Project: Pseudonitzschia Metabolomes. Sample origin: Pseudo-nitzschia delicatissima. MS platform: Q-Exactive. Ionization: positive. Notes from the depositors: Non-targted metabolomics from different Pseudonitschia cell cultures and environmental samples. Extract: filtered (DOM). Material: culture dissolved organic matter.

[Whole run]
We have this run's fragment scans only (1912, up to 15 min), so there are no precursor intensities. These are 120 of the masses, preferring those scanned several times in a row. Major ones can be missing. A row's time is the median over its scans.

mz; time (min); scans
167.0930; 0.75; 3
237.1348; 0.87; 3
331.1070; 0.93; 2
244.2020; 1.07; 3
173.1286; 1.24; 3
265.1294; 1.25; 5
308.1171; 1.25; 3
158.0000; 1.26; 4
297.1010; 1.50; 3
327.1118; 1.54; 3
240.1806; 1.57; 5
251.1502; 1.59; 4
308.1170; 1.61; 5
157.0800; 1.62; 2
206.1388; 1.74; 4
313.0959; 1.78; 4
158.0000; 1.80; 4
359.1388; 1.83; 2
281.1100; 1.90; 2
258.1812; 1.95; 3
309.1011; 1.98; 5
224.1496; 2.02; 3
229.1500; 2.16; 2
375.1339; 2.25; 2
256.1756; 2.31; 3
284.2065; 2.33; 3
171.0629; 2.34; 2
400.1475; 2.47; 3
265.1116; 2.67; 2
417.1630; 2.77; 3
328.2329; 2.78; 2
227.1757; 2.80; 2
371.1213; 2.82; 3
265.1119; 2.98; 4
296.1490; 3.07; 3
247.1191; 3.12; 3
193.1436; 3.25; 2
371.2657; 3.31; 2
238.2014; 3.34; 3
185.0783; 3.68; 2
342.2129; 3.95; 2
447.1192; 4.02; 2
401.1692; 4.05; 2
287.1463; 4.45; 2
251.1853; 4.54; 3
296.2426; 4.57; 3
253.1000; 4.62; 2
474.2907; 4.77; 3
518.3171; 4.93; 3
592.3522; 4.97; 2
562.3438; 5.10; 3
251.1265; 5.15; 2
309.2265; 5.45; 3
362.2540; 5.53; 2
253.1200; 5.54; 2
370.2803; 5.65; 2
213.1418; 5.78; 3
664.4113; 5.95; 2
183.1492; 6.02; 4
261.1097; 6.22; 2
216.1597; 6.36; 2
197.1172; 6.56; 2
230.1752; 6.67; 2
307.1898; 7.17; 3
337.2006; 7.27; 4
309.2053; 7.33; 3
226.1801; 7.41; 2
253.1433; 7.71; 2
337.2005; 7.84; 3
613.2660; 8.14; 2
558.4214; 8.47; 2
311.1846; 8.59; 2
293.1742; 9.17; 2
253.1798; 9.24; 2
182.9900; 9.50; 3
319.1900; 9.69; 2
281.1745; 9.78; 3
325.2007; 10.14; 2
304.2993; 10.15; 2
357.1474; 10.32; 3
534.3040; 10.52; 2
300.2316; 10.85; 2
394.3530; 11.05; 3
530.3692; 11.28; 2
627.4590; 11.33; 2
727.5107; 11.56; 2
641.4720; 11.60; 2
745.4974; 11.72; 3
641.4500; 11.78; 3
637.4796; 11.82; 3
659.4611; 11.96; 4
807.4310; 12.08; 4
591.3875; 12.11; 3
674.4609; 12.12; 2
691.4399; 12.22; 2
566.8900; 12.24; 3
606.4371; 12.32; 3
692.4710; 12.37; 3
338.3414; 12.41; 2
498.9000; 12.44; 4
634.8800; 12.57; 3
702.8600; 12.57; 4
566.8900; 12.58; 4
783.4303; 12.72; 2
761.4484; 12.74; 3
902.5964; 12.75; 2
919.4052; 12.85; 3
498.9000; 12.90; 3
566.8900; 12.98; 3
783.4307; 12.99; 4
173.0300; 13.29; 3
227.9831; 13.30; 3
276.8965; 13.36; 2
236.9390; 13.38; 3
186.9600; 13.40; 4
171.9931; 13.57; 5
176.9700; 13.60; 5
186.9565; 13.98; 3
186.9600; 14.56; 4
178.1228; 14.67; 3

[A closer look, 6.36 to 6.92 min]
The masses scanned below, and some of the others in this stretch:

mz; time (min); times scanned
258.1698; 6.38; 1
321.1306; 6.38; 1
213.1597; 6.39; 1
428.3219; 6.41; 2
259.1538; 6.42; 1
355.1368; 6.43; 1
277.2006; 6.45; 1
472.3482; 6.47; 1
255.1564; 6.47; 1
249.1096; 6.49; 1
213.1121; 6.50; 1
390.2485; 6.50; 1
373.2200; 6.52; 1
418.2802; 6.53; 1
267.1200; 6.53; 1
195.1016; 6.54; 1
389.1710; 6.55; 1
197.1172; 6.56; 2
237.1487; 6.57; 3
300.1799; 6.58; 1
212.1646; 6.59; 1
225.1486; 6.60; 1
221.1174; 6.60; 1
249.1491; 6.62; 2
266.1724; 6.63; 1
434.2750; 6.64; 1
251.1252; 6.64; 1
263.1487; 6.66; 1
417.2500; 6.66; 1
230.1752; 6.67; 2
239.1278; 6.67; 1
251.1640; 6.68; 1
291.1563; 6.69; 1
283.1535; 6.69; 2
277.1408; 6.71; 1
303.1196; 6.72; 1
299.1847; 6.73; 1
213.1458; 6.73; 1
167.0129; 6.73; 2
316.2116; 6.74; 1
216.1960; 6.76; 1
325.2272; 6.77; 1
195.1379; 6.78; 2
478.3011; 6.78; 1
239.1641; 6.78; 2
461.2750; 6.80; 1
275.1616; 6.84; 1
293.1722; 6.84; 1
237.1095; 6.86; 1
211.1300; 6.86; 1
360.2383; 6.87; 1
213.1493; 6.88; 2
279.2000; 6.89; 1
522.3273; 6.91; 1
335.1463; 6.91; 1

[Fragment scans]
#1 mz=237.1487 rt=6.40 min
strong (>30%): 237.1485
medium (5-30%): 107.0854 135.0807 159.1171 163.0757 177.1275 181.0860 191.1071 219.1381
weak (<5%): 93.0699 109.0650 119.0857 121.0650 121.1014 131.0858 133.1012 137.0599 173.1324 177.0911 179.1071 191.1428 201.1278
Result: Level 3: related to the [M+H]+ ion of parthenolide, C=C1C(=O)OC2C1CCC(C)=CCCC1(C)OC21, with -C (-12.0000 Da). Formula C14H20O3, [M+H]+. The scaffold is a hypothesis.
Peak assignments:
  93.0699: C7H9+
  107.0854: C8H11+
  109.0650: C7H9O+
  119.0857: C9H11+
  121.0650: C8H9O+
  121.1014: C9H13+
  131.0858: C10H11+
  133.1012: C10H13+
  135.0807: C9H11O+
  137.0599: C8H9O2+
  159.1171: C12H15+ (loss of C2H6O3)
  163.0757: C10H11O2+ (loss of C4H10O)
  173.1324: C13H17+ (loss of CH2O2 + H2O)
  177.0911: C11H13O2+ (loss of C3H8O)
  177.1275: C12H17O+ (loss of C2H4O2)
  179.1071: C11H15O2+ (loss of C3H6O)
  191.1071: C12H15O2+ (loss of C2H6O)
  191.1428: C13H19O+ (loss of CH2O2)
  201.1278: C14H17O+ (loss of 2 H2O)
  219.1381: C14H19O2+ (loss of H2O)
  237.1485: precursor

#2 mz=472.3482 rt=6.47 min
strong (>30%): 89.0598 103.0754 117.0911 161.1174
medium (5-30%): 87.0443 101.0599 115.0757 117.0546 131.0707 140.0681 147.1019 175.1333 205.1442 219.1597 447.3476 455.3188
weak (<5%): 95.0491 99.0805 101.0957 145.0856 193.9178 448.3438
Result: Ion C22H50NO9+, likely [M+NH4]+ of C22H46O9; structure open. Class: Organooxygen compounds.
Peak assignments:
  87.0443: C4H7O2+
  89.0598: C4H9O2+
  99.0805: C6H11O+
  101.0599: C5H9O2+
  101.0957: C6H13O+
  103.0754: C5H11O2+
  115.0757: C6H11O2+
  117.0546: C5H9O3+
  117.0911: C6H13O2+
  131.0707: C6H11O3+
  145.0856: C7H13O3+
  147.1019: C7H15O3+
  161.1174: C8H17O3+
  175.1333: C9H19O3+
  205.1442: C10H21O4+
  219.1597: C11H23O4+

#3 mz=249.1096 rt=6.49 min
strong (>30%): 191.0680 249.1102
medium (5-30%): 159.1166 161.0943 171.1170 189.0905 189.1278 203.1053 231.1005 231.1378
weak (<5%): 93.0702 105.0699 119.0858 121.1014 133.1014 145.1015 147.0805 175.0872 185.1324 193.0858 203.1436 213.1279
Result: Ion C12H18NaO4+, likely [M+Na]+ of C12H18O4; structure open.
Peak assignments:
  93.0702: C7H9+
  105.0699: C8H9+
  119.0858: C9H11+
  121.1014: C9H13+
  133.1014: C10H13+
  145.1015: C11H13+
  147.0805: C10H11O+
  161.0943: C9H14NaO+ (loss of C3H4O3)
  189.0905: C12H13O2+
  191.0680: C9H12NaO3+ (loss of C3H6O)
  193.0858: C11H13O3+
  203.1053: C11H16NaO2+ (loss of CH2O2)
  249.1102: precursor

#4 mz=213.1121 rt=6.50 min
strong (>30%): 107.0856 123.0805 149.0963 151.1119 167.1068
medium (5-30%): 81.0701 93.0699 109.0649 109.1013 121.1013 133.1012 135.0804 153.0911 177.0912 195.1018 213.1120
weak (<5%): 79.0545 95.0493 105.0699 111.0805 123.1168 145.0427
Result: Ion C11H17O4+, likely [M+H]+ of C11H16O4; structure open.
Peak assignments:
  81.0701: C6H9+
  93.0699: C7H9+
  107.0856: C8H11+
  109.0649: C7H9O+
  109.1013: C8H13+
  111.0805: C7H11O+
  121.1013: C9H13+ (loss of C2H4O4)
  123.0805: C8H11O+ (loss of C3H6O3)
  123.1168: C9H15+ (loss of C2H2O4)
  133.1012: C10H13+ (loss of CH4O4)
  135.0804: C9H11O+ (loss of C2H6O3)
  149.0963: C10H13O+ (loss of CH2O2 + H2O)
  151.1119: C10H15O+ (loss of CH2O3)
  153.0911: C9H13O2+ (loss of C2H4O2)
  167.1068: C10H15O2+ (loss of CH2O2)
  177.0912: C11H13O2+ (loss of 2 H2O)
  195.1018: C11H15O3+ (loss of H2O)
  213.1120: precursor

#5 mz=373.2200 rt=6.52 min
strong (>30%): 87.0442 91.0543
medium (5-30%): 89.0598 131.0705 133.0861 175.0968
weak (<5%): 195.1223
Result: [M+H]+ of C19H32O7; best candidate, uncertain: OCCOCCOCCOCCOCCOCCOCc1ccccc1.
Candidates for C19H32O7 [M+H]+, with the chance of each:
  0.64 OCCOCCOCCOCCOCCOCCOCc1ccccc1
  0.36 something else
Peak assignments:
  87.0442: C4H7O2+
  89.0598: C4H9O2+
  91.0543: C7H7+
  131.0705: C6H11O3+
  133.0861: C6H13O3+
  175.0968: C8H15O4+

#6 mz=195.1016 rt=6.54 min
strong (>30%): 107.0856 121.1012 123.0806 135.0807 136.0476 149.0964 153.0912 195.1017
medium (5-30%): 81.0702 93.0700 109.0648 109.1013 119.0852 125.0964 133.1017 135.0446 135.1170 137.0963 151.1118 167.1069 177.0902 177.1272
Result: Appears at about the same time as scan 4, and together they fit one molecule, C11H16O4, as [M+H]+ there and [M+H-H2O]+ here. That would make the ion C11H15O3+.
Peak assignments:
  81.0702: C6H9+
  93.0700: C7H9+
  107.0856: C8H11+ (loss of C3H4O3)
  109.0648: C7H9O+ (loss of C4H6O2)
  109.1013: C8H13+ (loss of C3H2O3)
  119.0852: C9H11+ (loss of C2H4O3)
  121.1012: C9H13+ (loss of C2H2O3)
  123.0806: C8H11O+ (loss of C3H4O2)
  125.0964: C8H13O+ (loss of C3H2O2)
  133.1017: C10H13+ (loss of CH2O3)
  135.0446: C8H7O2+ (loss of C3H8O)
  135.0807: C9H11O+ (loss of C2H4O2)
  137.0963: C9H13O+ (loss of C2H2O2)
  149.0964: C10H13O+ (loss of CH2O2)
  151.1118: C10H15O+ (loss of CO2)
  153.0912: C9H13O2+ (loss of C2H2O)
  167.1069: C10H15O2+ (loss of CO)
  177.0902: C11H13O2+ (loss of H2O)
  195.1017: precursor

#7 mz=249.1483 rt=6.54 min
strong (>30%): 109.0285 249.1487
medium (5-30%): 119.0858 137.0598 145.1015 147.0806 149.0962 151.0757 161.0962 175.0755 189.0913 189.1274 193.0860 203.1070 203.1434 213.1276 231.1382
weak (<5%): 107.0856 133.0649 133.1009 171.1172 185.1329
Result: Ion formula C15H21O3+; adduct and structure open.
Peak assignments:
  107.0856: C8H11+
  109.0285: C6H5O2+
  119.0858: C9H11+
  133.0649: C9H9O+
  133.1009: C10H13+
  137.0598: C8H9O2+
  145.1015: C11H13+
  147.0806: C10H11O+
  149.0962: C10H13O+
  151.0757: C9H11O2+ (loss of C6H10O)
  161.0962: C11H13O+ (loss of C4H8O2)
  171.1172: C13H15+ (loss of C2H6O3)
  175.0755: C11H11O2+ (loss of C4H10O)
  185.1329: C14H17+ (loss of CH2O2 + H2O)
  189.0913: C12H13O2+ (loss of C3H8O)
  189.1274: C13H17O+ (loss of C2H4O2)
  193.0860: C11H13O3+ (loss of C4H8)
  203.1070: C13H15O2+ (loss of C2H6O)
  203.1434: C14H19O+ (loss of CH2O2)
  213.1276: C15H17O+ (loss of 2 H2O)
  231.1382: C15H19O2+ (loss of H2O)
  249.1487: precursor

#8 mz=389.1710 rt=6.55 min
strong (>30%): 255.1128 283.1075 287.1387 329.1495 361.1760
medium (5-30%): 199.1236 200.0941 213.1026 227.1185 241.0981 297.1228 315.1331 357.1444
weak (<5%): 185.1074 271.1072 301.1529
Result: Ion C20H25N2O6+, likely [M+H]+ of C20H24N2O6; structure open.
Peak assignments:
  199.1236: C13H15N2+
  213.1026: C13H13N2O+
  227.1185: C14H15N2O+
  241.0981: C14H13N2O2+
  255.1128: C15H15N2O2+
  283.1075: C16H15N2O3+
  287.1387: C16H19N2O3+
  297.1228: C17H17N2O3+ (loss of C3H8O3)
  315.1331: C17H19N2O4+ (loss of C3H6O2)
  329.1495: C18H21N2O4+ (loss of C2H4O2)
  357.1444: C19H21N2O5+ (loss of CH4O)
  361.1760: C19H25N2O5+ (loss of CO)

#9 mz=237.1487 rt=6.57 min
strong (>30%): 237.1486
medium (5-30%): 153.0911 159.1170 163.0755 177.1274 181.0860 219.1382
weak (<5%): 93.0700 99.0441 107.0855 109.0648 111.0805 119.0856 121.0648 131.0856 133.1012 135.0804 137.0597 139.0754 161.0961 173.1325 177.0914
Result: Ion formula C14H21O3+; adduct and structure open.
Peak assignments:
  93.0700: C7H9+
  99.0441: C5H7O2+
  107.0855: C8H11+
  109.0648: C7H9O+
  111.0805: C7H11O+
  119.0856: C9H11+
  121.0648: C8H9O+
  131.0856: C10H11+
  133.1012: C10H13+
  135.0804: C9H11O+
  137.0597: C8H9O2+
  139.0754: C8H11O2+ (loss of C6H10O)
  153.0911: C9H13O2+ (loss of C5H8O)
  159.1170: C12H15+ (loss of C2H6O3)
  161.0961: C11H13O+ (loss of C3H8O2)
  163.0755: C10H11O2+ (loss of C4H10O)
  173.1325: C13H17+ (loss of CH2O2 + H2O)
  177.0914: C11H13O2+ (loss of C3H8O)
  177.1274: C12H17O+ (loss of C2H4O2)
  181.0860: C10H13O3+ (loss of C4H8)
  219.1382: C14H19O2+ (loss of H2O)
  237.1486: precursor

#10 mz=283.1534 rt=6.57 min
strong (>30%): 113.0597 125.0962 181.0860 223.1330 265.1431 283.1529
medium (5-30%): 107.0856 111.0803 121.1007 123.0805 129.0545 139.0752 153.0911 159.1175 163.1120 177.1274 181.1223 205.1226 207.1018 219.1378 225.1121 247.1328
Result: Ion formula C15H23O5+; adduct and structure open.
Peak assignments:
  107.0856: C8H11+
  111.0803: C7H11O+
  113.0597: C6H9O2+
  121.1007: C9H13+
  123.0805: C8H11O+
  125.0962: C8H13O+
  129.0545: C6H9O3+
  139.0752: C8H11O2+
  153.0911: C9H13O2+
  159.1175: C12H15+
  163.1120: C11H15O+
  177.1274: C12H17O+
  181.0860: C10H13O3+
  181.1223: C11H17O2+
  205.1226: C13H17O2+ (loss of C2H6O3)
  207.1018: C12H15O3+ (loss of C3H8O2)
  219.1378: C14H19O2+ (loss of CH2O2 + H2O)
  223.1330: C13H19O3+ (loss of C2H4O2)
  225.1121: C12H17O4+ (loss of C3H6O)
  247.1328: C15H19O3+ (loss of 2 H2O)
  265.1431: C15H21O4+ (loss of H2O)
  283.1529: precursor

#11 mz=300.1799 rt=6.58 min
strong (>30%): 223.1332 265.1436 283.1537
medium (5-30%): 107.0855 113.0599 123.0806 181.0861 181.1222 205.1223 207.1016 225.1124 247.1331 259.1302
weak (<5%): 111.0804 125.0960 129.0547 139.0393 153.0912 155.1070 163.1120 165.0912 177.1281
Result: Ion C15H26NO5+, likely [M+NH4]+ of C15H22O5; structure open.
Peak assignments:
  107.0855: C8H11+
  111.0804: C7H11O+
  113.0599: C6H9O2+
  123.0806: C8H11O+
  125.0960: C8H13O+
  129.0547: C6H9O3+
  153.0912: C9H13O2+
  155.1070: C9H15O2+
  165.0912: C10H13O2+
  181.0861: C10H13O3+
  181.1222: C11H17O2+
  205.1223: C13H17O2+
  207.1016: C12H15O3+
  223.1332: C13H19O3+ (loss of C2H7NO2)
  225.1124: C12H17O4+ (loss of C3H9NO)
  247.1331: C15H19O3+ (loss of 2 H2O + NH3)
  265.1436: C15H21O4+ (loss of H2O + NH3)
  283.1537: C15H23O5+ (loss of NH3)

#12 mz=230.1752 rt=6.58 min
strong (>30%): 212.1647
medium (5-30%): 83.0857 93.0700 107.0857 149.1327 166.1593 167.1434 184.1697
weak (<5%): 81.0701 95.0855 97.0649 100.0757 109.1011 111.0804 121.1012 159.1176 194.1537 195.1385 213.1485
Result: Ion C12H24NO3+, likely [M+H]+ of C12H23NO3; structure open.
Candidates for C12H23NO3 [M+H]+, with the chance of each:
  0.21 12-amino-12-oxododecanoic acid, NC(=O)CCCCCCCCCCC(=O)O (in silico)
  0.79 something else
Peak assignments:
  81.0701: C6H9+
  83.0857: C6H11+
  93.0700: C7H9+
  107.0857: C8H11+
  149.1327: C11H17+
  166.1593: C11H20N+ (loss of CH2O2 + H2O)
  167.1434: C11H19O+ (loss of CH5NO2)
  184.1697: C11H22NO+ (loss of CH2O2)
  194.1537: C12H20NO+ (loss of 2 H2O)
  212.1647: C12H22NO2+ (loss of H2O)

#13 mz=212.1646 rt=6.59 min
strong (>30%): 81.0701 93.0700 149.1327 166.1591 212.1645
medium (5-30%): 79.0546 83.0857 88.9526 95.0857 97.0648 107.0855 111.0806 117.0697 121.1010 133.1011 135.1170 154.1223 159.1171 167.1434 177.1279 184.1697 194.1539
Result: Elutes with scan 12, and together they fit one molecule, C12H23NO3, as [M+H]+ there and [M+H-H2O]+ here. So this ion is probably C12H22NO2+.
Peak assignments:
  79.0546: C6H7+
  81.0701: C6H9+
  83.0857: C6H11+
  93.0700: C7H9+
  95.0857: C7H11+
  97.0648: C6H9O+
  107.0855: C8H11+
  111.0806: C7H11O+
  117.0697: C9H9+
  121.1010: C9H13+ (loss of C3H9NO2)
  133.1011: C10H13+
  135.1170: C10H15+ (loss of C2H7NO2)
  149.1327: C11H17+ (loss of CH5NO2)
  154.1223: C9H16NO+ (loss of C3H6O)
  159.1171: C12H15+ (loss of 2 H2O + NH3)
  166.1591: C11H20N+ (loss of CH2O2)
  167.1434: C11H19O+ (loss of CH3NO)
  177.1279: C12H17O+ (loss of H2O + NH3)
  184.1697: C11H22NO+ (loss of CO)
  194.1539: C12H20NO+ (loss of H2O)
  212.1645: precursor

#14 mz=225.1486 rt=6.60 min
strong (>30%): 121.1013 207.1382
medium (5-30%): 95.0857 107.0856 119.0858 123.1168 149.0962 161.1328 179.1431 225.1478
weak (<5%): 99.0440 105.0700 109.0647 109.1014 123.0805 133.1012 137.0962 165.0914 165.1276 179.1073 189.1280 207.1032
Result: Ion C13H21O3+, likely [M+H]+ of C13H20O3; structure open.
Peak assignments:
  95.0857: C7H11+
  105.0700: C8H9+
  107.0856: C8H11+
  109.1014: C8H13+
  119.0858: C9H11+
  121.1013: C9H13+
  123.0805: C8H11O+
  123.1168: C9H15+
  149.0962: C10H13O+ (loss of C3H8O2)
  161.1328: C12H17+ (loss of CH2O2 + H2O)
  179.1431: C12H19O+ (loss of CH2O2)
  207.1382: C13H19O2+ (loss of H2O)
  225.1478: precursor

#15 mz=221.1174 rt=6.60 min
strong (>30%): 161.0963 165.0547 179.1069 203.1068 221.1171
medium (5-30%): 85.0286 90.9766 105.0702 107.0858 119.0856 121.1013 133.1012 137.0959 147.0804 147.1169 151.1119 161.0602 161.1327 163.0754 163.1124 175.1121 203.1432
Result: Ion formula C13H17O3+; adduct and structure open.
Candidates for C13H16O3 [M+H]+, with the chance of each:
  0.18 CC(=O)C=CC12OC1(C)C=CC(=O)C2(C)C
  0.82 something else
Peak assignments:
  85.0286: C4H5O2+
  105.0702: C8H9+
  107.0858: C8H11+
  119.0856: C9H11+
  121.1013: C9H13+
  133.1012: C10H13+ (loss of C3H4O3)
  137.0959: C9H13O+ (loss of C4H4O2)
  147.0804: C10H11O+ (loss of C3H6O2)
  147.1169: C11H15+ (loss of C2H2O3)
  151.1119: C10H15O+ (loss of C3H2O2)
  161.0602: C10H9O2+ (loss of C3H8O)
  161.0963: C11H13O+ (loss of C2H4O2)
  163.0754: C10H11O2+ (loss of C3H6O)
  163.1124: C11H15O+ (loss of C2H2O2)
  165.0547: C9H9O3+ (loss of C4H8)
  175.1121: C12H15O+ (loss of CH2O2)
  179.1069: C11H15O2+ (loss of C2H2O)
  203.1068: C13H15O2+ (loss of H2O)
  221.1171: precursor

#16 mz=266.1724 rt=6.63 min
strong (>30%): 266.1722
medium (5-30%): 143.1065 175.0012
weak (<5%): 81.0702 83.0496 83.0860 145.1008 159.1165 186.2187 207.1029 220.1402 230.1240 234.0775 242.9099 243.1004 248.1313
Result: Fragments with one fitting formula: 83.0860 C6H11+, 83.0496 C5H7O+, 81.0702 C6H9+. No confident formula. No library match.

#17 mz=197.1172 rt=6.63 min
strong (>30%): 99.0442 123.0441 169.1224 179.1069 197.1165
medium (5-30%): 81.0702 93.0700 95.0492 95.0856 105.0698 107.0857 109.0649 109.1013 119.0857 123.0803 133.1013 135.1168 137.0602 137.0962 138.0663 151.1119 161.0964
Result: Ion formula C11H17O3+; adduct and structure open.
Peak assignments:
  81.0702: C6H9+
  93.0700: C7H9+
  95.0492: C6H7O+
  95.0856: C7H11+
  99.0442: C5H7O2+ (loss of C6H10O)
  105.0698: C8H9+ (loss of C3H8O3)
  107.0857: C8H11+ (loss of C3H6O3)
  109.0649: C7H9O+ (loss of C4H8O2)
  109.1013: C8H13+ (loss of C3H4O3)
  119.0857: C9H11+ (loss of C2H6O3)
  123.0441: C7H7O2+ (loss of C4H10O)
  123.0803: C8H11O+ (loss of C3H6O2)
  133.1013: C10H13+ (loss of CH2O2 + H2O)
  135.1168: C10H15+ (loss of CH2O3)
  137.0602: C8H9O2+ (loss of C3H8O)
  137.0962: C9H13O+ (loss of C2H4O2)
  151.1119: C10H15O+ (loss of CH2O2)
  161.0964: C11H13O+ (loss of 2 H2O)
  169.1224: C10H17O2+ (loss of CO)
  179.1069: C11H15O2+ (loss of H2O)
  197.1165: precursor

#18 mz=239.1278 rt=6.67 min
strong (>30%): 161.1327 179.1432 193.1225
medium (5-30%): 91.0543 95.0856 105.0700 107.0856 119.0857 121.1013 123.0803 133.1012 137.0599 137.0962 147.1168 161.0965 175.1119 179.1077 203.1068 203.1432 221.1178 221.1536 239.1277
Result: Ion C13H19O4+, likely [M+H]+ of C13H18O4; structure open.
Candidates for C13H18O4 [M+H]+, with the chance of each:
  0.19 CC12CCC(=O)C(CCC(=O)O)C1CCC2=O
  0.81 something else
Peak assignments:
  91.0543: C7H7+
  95.0856: C7H11+
  105.0700: C8H9+
  107.0856: C8H11+
  119.0857: C9H11+
  121.1013: C9H13+
  123.0803: C8H11O+
  133.1012: C10H13+
  137.0599: C8H9O2+
  137.0962: C9H13O+
  147.1168: C11H15+ (loss of C2H4O4)
  161.0965: C11H13O+ (loss of C2H6O3)
  161.1327: C12H17+ (loss of CH2O4)
  175.1119: C12H15O+ (loss of CH2O2 + H2O)
  179.1077: C11H15O2+ (loss of C2H4O2)
  193.1225: C12H17O2+ (loss of CH2O2)
  203.1068: C13H15O2+ (loss of 2 H2O)
  221.1178: C13H17O3+ (loss of H2O)
  239.1277: precursor

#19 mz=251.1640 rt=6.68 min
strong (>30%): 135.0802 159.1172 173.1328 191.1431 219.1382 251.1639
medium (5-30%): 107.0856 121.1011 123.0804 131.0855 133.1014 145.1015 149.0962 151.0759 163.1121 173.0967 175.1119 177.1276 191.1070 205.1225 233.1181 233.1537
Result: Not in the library, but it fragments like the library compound (CC(C(=O)O)=C1CCC2(C)CCC(=O)C(C)C2C1=O) offset by -13.9793 = +H2 -O. Likely C15H22O3, observed as [M+H]+. Reads as a carbonyl reduced to CH2. The link is tentative.
Peak assignments:
  107.0856: C8H11+
  121.1011: C9H13+
  123.0804: C8H11O+
  131.0855: C10H11+
  133.1014: C10H13+
  135.0802: C9H11O+
  145.1015: C11H13+
  149.0962: C10H13O+
  151.0759: C9H11O2+
  159.1172: C12H15+ (loss of C3H8O3)
  163.1121: C11H15O+ (loss of C4H8O2)
  173.0967: C12H13O+
  173.1328: C13H17+ (loss of C2H6O3)
  175.1119: C12H15O+ (loss of C3H8O2)
  177.1276: C12H17O+ (loss of C3H6O2)
  191.1070: C12H15O2+ (loss of C3H8O)
  191.1431: C13H19O+ (loss of C2H4O2)
  205.1225: C13H17O2+ (loss of C2H6O)
  219.1382: C14H19O2+ (loss of CH4O)
  233.1537: C15H21O2+ (loss of H2O)
  251.1639: precursor

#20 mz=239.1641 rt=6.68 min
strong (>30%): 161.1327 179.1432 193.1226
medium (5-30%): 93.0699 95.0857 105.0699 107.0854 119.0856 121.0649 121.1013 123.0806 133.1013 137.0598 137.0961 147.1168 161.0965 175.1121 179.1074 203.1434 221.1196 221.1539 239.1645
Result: Ion formula C14H23O3+; adduct and structure open.
Peak assignments:
  93.0699: C7H9+
  95.0857: C7H11+
  105.0699: C8H9+
  107.0854: C8H11+
  119.0856: C9H11+
  121.0649: C8H9O+
  121.1013: C9H13+
  123.0806: C8H11O+
  133.1013: C10H13+
  137.0598: C8H9O2+
  137.0961: C9H13O+
  147.1168: C11H15+ (loss of C3H8O3)
  161.0965: C11H13O+
  161.1327: C12H17+ (loss of C2H6O3)
  175.1121: C12H15O+
  179.1074: C11H15O2+ (loss of C3H8O)
  179.1432: C12H19O+ (loss of C2H4O2)
  193.1226: C12H17O2+ (loss of C2H6O)
  203.1434: C14H19O+ (loss of 2 H2O)
  221.1539: C14H21O2+ (loss of H2O)
  239.1645: precursor

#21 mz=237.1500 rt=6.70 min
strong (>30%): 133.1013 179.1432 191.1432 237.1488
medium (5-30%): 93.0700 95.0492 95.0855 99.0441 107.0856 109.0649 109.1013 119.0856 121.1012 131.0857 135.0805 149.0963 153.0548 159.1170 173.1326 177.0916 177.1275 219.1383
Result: Ion C14H21O3+, likely [M+H]+ of C14H20O3; structure open.
Candidates for C14H20O3 [M+H]+, with the chance of each:
  0.09 CC(=O)C=C(C)C12OOC(C=C1C)CC2(C)C
  0.04 foedanolide, CCCCC1C(=O)C(C)=C(C)C12CCC(=O)O2
  0.87 something else
Peak assignments:
  93.0700: C7H9+
  95.0492: C6H7O+
  95.0855: C7H11+
  99.0441: C5H7O2+
  107.0856: C8H11+
  109.0649: C7H9O+
  109.1013: C8H13+
  119.0856: C9H11+
  121.1012: C9H13+
  131.0857: C10H11+
  133.1013: C10H13+
  135.0805: C9H11O+
  149.0963: C10H13O+ (loss of C4H8O2)
  153.0548: C8H9O3+ (loss of C6H12)
  159.1170: C12H15+ (loss of C2H6O3)
  173.1326: C13H17+ (loss of CH2O2 + H2O)
  177.0916: C11H13O2+ (loss of C3H8O)
  177.1275: C12H17O+ (loss of C2H4O2)
  179.1432: C12H19O+ (loss of C2H2O2)
  191.1432: C13H19O+ (loss of CH2O2)
  219.1383: C14H19O2+ (loss of H2O)
  237.1488: precursor

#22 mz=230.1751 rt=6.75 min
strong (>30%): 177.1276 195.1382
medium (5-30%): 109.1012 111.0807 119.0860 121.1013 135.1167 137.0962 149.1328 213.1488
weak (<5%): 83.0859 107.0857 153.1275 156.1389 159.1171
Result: Ion C12H24NO3+, likely [M+NH4]+ of C12H20O3; structure open.
Peak assignments:
  107.0857: C8H11+
  109.1012: C8H13+
  111.0807: C7H11O+
  119.0860: C9H11+
  121.1013: C9H13+
  135.1167: C10H15+
  137.0962: C9H13O+
  149.1328: C11H17+
  156.1389: C9H18NO+ (loss of C3H6O2)
  177.1276: C12H17O+ (loss of 2 H2O + NH3)
  195.1382: C12H19O2+ (loss of H2O + NH3)
  213.1488: C12H21O3+ (loss of NH3)

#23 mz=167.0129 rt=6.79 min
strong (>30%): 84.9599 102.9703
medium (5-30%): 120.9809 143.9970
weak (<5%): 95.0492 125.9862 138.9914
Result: Reads as inorganic or metal-containing ion.

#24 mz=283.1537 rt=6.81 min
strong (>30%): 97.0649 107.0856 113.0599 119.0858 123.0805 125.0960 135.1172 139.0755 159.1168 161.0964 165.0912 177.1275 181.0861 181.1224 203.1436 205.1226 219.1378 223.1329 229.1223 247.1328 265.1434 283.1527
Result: Ion C15H23O5+, likely [M+H]+ of C15H22O5; structure open.
Peak assignments:
  97.0649: C6H9O+
  107.0856: C8H11+
  113.0599: C6H9O2+
  119.0858: C9H11+
  123.0805: C8H11O+
  125.0960: C8H13O+
  135.1172: C10H15+
  139.0755: C8H11O2+
  159.1168: C12H15+
  161.0964: C11H13O+
  165.0912: C10H13O2+
  177.1275: C12H17O+
  181.0861: C10H13O3+
  181.1224: C11H17O2+
  203.1436: C14H19O+ (loss of CH4O4)
  205.1226: C13H17O2+ (loss of C2H6O3)
  219.1378: C14H19O2+ (loss of CH2O2 + H2O)
  223.1329: C13H19O3+ (loss of C2H4O2)
  229.1223: C15H17O2+ (loss of 3 H2O)
  247.1328: C15H19O3+ (loss of 2 H2O)
  265.1434: C15H21O4+ (loss of H2O)
  283.1527: precursor

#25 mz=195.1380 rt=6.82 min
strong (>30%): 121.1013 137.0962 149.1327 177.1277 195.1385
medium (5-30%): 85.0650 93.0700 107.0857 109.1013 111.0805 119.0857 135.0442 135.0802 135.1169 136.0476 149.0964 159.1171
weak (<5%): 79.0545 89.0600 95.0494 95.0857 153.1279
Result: Ion formula C12H19O2+; adduct and structure open.
Peak assignments:
  79.0545: C6H7+
  85.0650: C5H9O+
  93.0700: C7H9+
  95.0494: C6H7O+
  95.0857: C7H11+
  107.0857: C8H11+ (loss of C4H8O2)
  109.1013: C8H13+ (loss of C4H6O2)
  111.0805: C7H11O+ (loss of C5H8O)
  119.0857: C9H11+ (loss of C3H8O2)
  121.1013: C9H13+ (loss of C3H6O2)
  135.0802: C9H11O+ (loss of C3H8O)
  135.1169: C10H15+ (loss of C2H4O2)
  137.0962: C9H13O+ (loss of C3H6O)
  149.0964: C10H13O+ (loss of C2H6O)
  149.1327: C11H17+ (loss of CH2O2)
  159.1171: C12H15+ (loss of 2 H2O)
  177.1277: C12H17O+ (loss of H2O)
  195.1385: precursor

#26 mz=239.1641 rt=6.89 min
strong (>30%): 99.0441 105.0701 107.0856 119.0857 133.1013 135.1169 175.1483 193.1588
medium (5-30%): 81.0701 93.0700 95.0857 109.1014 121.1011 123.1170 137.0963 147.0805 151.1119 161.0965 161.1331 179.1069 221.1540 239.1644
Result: Ion C14H23O3+, likely [M+H]+ of C14H22O3; structure open.
Peak assignments:
  81.0701: C6H9+
  93.0700: C7H9+
  95.0857: C7H11+
  99.0441: C5H7O2+
  105.0701: C8H9+
  107.0856: C8H11+
  109.1014: C8H13+
  119.0857: C9H11+
  121.1011: C9H13+
  123.1170: C9H15+
  133.1013: C10H13+
  135.1169: C10H15+
  137.0963: C9H13O+
  151.1119: C10H15O+ (loss of C4H8O2)
  161.0965: C11H13O+
  161.1331: C12H17+ (loss of C2H6O3)
  175.1483: C13H19+ (loss of CH2O2 + H2O)
  179.1069: C11H15O2+ (loss of C3H8O)
  193.1588: C13H21O+ (loss of CH2O2)
  221.1540: C14H21O2+ (loss of H2O)
  239.1644: precursor

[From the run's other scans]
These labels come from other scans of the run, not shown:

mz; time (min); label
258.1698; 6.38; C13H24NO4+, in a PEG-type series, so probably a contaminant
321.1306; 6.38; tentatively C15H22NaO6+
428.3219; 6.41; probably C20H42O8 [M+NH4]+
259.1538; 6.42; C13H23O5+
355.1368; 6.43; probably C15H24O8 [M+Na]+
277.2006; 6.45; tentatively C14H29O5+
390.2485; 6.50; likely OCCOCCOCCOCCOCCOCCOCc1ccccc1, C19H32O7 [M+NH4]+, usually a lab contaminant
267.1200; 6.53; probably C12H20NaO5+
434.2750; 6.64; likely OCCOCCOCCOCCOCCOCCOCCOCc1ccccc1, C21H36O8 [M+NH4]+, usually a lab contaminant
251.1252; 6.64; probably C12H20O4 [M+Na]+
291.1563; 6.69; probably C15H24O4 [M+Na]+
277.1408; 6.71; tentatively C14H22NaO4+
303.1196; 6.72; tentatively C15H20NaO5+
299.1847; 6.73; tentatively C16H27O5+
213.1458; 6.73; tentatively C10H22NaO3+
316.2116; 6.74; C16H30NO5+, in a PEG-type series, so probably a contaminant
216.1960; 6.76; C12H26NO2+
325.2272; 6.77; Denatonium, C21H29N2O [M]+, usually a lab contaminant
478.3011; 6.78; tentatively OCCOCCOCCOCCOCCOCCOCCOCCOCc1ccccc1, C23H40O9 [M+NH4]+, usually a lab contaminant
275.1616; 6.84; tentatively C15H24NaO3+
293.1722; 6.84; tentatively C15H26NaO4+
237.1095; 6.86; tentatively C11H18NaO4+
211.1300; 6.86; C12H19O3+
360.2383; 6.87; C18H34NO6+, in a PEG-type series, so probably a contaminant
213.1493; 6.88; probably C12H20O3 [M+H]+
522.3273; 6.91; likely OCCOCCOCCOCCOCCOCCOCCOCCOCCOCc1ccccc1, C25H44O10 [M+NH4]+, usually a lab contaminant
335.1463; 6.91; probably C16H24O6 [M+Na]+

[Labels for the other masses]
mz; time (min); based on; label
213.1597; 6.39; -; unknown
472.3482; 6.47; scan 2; probably C22H46O9 [M+NH4]+
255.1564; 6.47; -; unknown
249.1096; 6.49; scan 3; probably C12H18O4 [M+Na]+
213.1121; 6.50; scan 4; probably C11H16O4 [M+H]+
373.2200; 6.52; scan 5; tentatively OCCOCCOCCOCCOCCOCCOCc1ccccc1, C19H32O7 [M+H]+, usually a lab contaminant
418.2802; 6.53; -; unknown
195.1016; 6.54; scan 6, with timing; probably [M+H-H2O]+ of the molecule that gives 213.1121 (C11H16O4)
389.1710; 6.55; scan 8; probably C20H24N2O6 [M+H]+
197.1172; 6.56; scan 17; C11H17O3+
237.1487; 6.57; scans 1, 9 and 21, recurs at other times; probably C14H20O3 [M+H]+ (perhaps background, or a peak's tail)
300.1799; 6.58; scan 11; probably C15H22O5 [M+NH4]+
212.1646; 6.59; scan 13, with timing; probably [M+H-H2O]+ of the molecule that gives 230.1752 (C12H23NO3)
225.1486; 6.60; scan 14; probably C13H20O3 [M+H]+
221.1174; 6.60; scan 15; C13H17O3+
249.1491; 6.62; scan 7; C15H21O3+
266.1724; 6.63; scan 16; unknown
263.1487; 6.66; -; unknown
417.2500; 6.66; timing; probably [M+H]+ of the molecule that gives 434.2750 (likely OCCOCCOCCOCCOCCOCCOCCOCc1ccccc1), usually a lab contaminant
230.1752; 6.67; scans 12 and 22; probably C12H23NO3 [M+H]+
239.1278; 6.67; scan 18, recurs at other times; probably C13H18O4 [M+H]+ (perhaps background, or a peak's tail)
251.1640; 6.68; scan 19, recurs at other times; probably C15H22O3 [M+H]+ (perhaps background, or a peak's tail)
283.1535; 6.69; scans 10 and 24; probably C15H22O5 [M+H]+
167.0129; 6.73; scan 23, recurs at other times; probably an inorganic or metal-containing ion (perhaps background, or a peak's tail)
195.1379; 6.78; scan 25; C12H19O2+
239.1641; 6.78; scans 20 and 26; probably C14H22O3 [M+H]+
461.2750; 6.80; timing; probably [M+H]+ of the molecule that gives 478.3011 (tentatively OCCOCCOCCOCCOCCOCCOCCOCCOCc1ccccc1), usually a lab contaminant
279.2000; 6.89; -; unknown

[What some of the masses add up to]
- At 6.50 min, 2 masses probably come from one molecule, C11H16O4: 213.1121 [M+H]+ and 195.1016 [M+H-H2O]+.
- At 6.64 min, 2 masses probably come from one molecule, likely OCCOCCOCCOCCOCCOCCOCCOCc1ccccc1 (C21H36O8), usually a lab contaminant: 434.2750 [M+NH4]+ and 417.2500 [M+H]+.
- At 6.67 min, 2 masses probably come from one molecule, C12H23NO3: 230.1752 [M+H]+ and 212.1646 [M+H-H2O]+.
- At 6.78 min, 2 masses probably come from one molecule, tentatively OCCOCCOCCOCCOCCOCCOCCOCCOCc1ccccc1 (C23H40O9), usually a lab contaminant: 478.3011 [M+NH4]+ and 461.2750 [M+H]+.